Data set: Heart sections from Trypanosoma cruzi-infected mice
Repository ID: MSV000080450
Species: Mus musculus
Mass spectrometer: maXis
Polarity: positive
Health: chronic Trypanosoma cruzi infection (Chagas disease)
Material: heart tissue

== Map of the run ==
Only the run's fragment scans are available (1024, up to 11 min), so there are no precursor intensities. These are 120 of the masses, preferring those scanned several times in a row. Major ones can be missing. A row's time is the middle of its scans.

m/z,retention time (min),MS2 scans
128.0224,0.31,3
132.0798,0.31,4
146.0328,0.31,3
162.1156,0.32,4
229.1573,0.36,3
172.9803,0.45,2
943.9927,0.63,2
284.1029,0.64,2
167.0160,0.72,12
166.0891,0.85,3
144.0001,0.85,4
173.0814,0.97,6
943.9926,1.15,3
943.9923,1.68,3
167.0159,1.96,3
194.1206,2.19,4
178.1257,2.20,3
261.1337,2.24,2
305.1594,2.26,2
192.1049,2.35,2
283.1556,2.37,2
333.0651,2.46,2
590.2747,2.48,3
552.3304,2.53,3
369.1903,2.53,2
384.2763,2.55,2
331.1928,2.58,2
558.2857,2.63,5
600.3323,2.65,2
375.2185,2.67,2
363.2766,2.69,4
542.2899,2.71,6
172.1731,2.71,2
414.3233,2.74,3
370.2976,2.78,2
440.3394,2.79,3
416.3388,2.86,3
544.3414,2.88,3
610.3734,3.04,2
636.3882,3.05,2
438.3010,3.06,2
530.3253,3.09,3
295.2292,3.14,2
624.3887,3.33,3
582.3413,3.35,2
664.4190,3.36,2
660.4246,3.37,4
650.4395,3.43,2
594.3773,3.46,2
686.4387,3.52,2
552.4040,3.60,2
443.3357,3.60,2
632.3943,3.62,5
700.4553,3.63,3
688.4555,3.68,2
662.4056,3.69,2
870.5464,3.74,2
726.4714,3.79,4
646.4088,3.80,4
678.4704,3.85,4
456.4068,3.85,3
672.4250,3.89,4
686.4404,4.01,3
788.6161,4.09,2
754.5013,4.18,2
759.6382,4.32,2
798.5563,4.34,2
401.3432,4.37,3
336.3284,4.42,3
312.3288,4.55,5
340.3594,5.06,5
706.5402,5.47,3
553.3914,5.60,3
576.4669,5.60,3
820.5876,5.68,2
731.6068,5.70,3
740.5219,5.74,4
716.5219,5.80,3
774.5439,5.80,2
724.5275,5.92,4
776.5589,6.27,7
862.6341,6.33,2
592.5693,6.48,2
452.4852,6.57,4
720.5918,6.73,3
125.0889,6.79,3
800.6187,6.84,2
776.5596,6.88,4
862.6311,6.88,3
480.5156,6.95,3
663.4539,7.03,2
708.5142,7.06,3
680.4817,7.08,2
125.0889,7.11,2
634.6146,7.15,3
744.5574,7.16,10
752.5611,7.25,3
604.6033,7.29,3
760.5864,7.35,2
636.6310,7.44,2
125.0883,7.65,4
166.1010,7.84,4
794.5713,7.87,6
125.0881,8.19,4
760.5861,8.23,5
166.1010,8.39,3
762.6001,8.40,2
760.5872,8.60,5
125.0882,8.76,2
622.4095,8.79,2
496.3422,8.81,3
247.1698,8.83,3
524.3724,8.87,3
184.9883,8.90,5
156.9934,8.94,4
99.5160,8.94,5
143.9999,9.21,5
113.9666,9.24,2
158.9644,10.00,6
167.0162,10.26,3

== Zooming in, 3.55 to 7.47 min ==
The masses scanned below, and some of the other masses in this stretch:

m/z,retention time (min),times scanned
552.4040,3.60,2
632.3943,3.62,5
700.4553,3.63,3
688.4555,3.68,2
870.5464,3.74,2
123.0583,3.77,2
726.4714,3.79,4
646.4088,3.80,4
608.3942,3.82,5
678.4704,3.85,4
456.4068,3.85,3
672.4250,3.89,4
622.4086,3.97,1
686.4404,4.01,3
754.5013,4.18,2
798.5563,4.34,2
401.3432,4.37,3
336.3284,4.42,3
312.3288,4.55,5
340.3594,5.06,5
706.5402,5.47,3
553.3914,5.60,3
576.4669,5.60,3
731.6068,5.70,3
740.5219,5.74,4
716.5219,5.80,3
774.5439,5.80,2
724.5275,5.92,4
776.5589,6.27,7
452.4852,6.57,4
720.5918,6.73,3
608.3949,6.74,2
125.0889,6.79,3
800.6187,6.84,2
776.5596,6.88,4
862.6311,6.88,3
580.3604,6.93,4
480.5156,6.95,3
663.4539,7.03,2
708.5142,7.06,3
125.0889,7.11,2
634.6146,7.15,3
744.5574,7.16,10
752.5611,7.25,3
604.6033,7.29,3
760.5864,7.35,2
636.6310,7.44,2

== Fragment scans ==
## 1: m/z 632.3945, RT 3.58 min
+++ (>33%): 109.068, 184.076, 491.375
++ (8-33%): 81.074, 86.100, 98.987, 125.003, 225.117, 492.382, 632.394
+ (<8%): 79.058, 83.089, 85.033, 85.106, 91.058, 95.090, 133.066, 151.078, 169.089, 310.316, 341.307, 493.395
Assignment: Ion formula probably C32H59NO9P+.
Fragment ions:
- 632.394 C32H59NO9P+ (precursor)
- 492.382 C26H55NO5P+ loss of C6H4O4
- 491.375 C30H51O5+ loss of C2H8NO4P
- 133.066 C9H9O+

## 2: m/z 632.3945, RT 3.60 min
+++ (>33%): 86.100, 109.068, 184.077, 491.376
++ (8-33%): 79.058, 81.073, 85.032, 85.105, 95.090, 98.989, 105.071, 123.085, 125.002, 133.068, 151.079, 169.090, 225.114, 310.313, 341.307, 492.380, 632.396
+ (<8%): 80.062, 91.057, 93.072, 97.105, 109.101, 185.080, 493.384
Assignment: Composition C32H59NO9P+; not identified further. This scan alone may not settle the call.

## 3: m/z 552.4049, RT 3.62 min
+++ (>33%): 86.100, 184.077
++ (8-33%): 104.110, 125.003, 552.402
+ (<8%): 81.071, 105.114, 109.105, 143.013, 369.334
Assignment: Composition C28H59NO7P+; not identified further. This scan alone may not settle the call.

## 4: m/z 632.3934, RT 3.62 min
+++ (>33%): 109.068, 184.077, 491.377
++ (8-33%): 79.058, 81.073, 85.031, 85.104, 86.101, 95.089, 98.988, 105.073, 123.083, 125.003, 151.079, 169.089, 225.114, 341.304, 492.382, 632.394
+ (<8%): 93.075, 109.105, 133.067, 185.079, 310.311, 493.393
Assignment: Composition C32H59NO9P+; not identified further. This scan alone may not settle the call.

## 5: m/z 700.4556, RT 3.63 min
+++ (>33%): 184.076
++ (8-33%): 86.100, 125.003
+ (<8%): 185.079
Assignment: Ion formula probably C35H68NNaO9P+. This ion alone may not settle the call.

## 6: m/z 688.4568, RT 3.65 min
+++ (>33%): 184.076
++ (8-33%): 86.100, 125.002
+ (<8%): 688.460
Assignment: Ion formula probably C36H67NO9P+.

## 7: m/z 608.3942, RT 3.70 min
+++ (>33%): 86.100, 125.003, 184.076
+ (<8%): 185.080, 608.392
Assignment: Tentatively the lipid PC 22:1;O (C30H58NO9P, [M+H]+).

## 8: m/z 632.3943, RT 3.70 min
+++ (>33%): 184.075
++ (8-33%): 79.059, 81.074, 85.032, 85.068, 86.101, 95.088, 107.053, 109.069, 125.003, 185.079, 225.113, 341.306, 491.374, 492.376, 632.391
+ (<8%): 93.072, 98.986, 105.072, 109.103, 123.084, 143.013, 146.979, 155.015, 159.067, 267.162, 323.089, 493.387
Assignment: Composition C32H59NO9P+; not identified further. This scan alone may not settle the call.
Fragment ions:
- 632.391 C32H59NO9P+ (precursor)
- 493.387 C30H53O5+ loss of C2H6NO4P
- 492.376 C30H53O3P+•
- 491.374 C30H51O5+ loss of C2H8NO4P
- 341.306 C21H41O3+
- 225.113 C12H17O4+

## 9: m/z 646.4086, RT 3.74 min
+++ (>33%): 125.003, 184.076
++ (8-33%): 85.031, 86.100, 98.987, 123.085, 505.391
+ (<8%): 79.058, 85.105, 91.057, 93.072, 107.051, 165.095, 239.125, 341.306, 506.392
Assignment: Ion formula probably C33H61NO9P+. This scan alone may not settle the call.
Fragment ions:
- 505.391 C31H53O5+ loss of C2H8NO4P
- 341.306 C21H41O3+

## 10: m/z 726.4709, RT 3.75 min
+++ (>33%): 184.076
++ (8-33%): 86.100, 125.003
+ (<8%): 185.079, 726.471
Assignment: Ion formula probably C39H69NO9P+. This ion alone may not settle the call.

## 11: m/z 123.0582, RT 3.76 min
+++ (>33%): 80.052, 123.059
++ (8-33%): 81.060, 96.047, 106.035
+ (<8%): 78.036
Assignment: Mass differences fit HCN to 96.047, HNCO to 80.052.

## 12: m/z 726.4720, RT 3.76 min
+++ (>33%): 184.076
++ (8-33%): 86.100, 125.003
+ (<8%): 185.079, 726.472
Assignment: Ion formula probably C39H69NO9P+. This ion alone may not settle the call.

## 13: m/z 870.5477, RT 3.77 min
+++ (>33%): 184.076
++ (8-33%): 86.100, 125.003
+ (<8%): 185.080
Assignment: Ion formula probably C46H81NO12P+.
Chance of each structure:
- 15% CCCCCC(O)C=CC1C(=O)CC(O)C1CCCCCCC(=O)OC(COC(=O)CCCCCCCCc1oc(CCC)c(C)c1C)COP(=O)(O)OCC[N+](C)(C)C as [M+H]+
- 8% CCCCCC(O)C=CC1C(=O)CC(O)C1CCCCCCC(=O)OCC(COP(=O)(O)OCC[N+](C)(C)C)OC(=O)CCCCCCCCc1oc(CCC)c(C)c1C as [M+H]+
- 3% CCC=CCC(C=CC1C2CC(OO2)C1CC=CCCCC(=O)OC(COC(=O)CCCCCCCC=CCCCCCCCC)COP(=O)([O-])OCC[N+](C)(C)C)OO as [M+H]+
- 74% not listed

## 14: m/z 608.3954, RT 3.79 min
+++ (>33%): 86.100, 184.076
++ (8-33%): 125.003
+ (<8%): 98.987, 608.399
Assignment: Tentatively the lipid PC 22:1;O (C30H58NO9P, [M+H]+).

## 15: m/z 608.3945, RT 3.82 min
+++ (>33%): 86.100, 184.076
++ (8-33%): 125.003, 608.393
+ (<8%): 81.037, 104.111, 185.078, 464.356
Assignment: Tentatively the lipid PC 22:1;O (C30H58NO9P, [M+H]+).

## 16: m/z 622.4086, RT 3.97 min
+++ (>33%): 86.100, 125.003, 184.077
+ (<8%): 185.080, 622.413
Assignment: Composition C31H61NO9P+; not identified further. This scan alone may not settle the call.

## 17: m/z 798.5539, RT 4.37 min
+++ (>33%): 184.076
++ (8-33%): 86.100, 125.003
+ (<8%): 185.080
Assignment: Ion formula probably C44H79NO9P+. The selected precursor is its M+2 isotope peak.

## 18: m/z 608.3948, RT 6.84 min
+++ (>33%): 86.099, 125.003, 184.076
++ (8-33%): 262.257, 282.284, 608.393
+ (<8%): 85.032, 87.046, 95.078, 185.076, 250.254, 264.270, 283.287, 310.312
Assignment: Likely formula C30H58NO9P ([M+H]+, ion C30H59NO9P+). This scan alone may not settle the call.
Fragment ions:
- 608.393 C30H59NO9P+ (precursor)
- 310.312 C20H40NO+
- 264.270 C18H34N+
- 250.254 C17H32N+

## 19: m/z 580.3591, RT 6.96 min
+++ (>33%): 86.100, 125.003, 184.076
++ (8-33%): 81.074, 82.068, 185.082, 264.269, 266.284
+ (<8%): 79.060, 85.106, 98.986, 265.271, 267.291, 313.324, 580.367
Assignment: Likely the lipid PC 20:1;O (C28H54NO9P, [M+H]+).
Fragment ions:
- 580.367 C28H55NO9P+ (precursor)
- 266.284 C18H36N+
- 264.269 C18H34N+

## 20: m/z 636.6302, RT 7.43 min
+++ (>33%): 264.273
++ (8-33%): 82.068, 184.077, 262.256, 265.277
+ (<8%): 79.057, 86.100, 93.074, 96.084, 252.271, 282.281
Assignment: Ion formula probably C41H82NO3+. This scan alone may not settle the call. Some main peaks are unassigned, so the spectrum may be mixed.

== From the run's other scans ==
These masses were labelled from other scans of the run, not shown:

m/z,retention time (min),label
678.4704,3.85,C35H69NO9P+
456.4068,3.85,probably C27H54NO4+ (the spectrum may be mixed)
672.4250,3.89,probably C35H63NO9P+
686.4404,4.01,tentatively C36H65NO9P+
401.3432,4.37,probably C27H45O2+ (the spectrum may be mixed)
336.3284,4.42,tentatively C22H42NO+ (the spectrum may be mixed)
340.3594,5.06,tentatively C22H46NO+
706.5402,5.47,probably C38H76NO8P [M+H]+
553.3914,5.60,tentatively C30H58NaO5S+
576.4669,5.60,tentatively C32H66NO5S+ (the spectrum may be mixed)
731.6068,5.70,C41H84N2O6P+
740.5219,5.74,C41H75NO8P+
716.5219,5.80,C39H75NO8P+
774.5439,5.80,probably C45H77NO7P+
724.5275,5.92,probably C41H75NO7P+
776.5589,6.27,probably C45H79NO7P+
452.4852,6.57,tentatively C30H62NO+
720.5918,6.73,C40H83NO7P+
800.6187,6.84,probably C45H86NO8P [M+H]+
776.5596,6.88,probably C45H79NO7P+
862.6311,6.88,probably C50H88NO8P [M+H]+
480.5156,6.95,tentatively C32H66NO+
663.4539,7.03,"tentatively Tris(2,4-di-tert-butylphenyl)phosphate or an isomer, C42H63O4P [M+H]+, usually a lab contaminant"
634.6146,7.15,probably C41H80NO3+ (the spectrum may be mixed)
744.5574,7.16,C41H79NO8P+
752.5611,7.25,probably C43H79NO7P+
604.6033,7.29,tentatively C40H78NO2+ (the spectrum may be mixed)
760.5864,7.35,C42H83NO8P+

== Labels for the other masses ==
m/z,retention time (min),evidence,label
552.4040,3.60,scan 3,probably C28H59NO7P+
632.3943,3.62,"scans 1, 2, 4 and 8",tentatively C32H59NO9P+
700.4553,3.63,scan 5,tentatively C35H68NNaO9P+
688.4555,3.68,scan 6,tentatively C36H67NO9P+
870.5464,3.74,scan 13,tentatively C46H81NO12P+
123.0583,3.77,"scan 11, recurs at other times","unassigned (perhaps background, or a peak's tail)"
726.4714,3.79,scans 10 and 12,tentatively C39H69NO9P+
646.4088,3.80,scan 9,tentatively C33H61NO9P+
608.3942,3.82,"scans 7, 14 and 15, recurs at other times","tentatively PC 22:1;O, C30H58NO9P [M+H]+ (perhaps background, or a peak's tail)"
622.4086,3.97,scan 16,probably C31H61NO9P+
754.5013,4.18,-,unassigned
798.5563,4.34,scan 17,perhaps an isotope peak of C44H79NO9P+
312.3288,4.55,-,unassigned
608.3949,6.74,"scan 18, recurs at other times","probably C30H58NO9P [M+H]+ (perhaps background, or a peak's tail)"
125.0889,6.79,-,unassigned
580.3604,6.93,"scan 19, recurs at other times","likely PC 20:1;O, C28H54NO9P [M+H]+ (perhaps background, or a peak's tail)"
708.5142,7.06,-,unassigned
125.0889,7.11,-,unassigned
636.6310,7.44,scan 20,tentatively C41H82NO3+ (the spectrum may be mixed)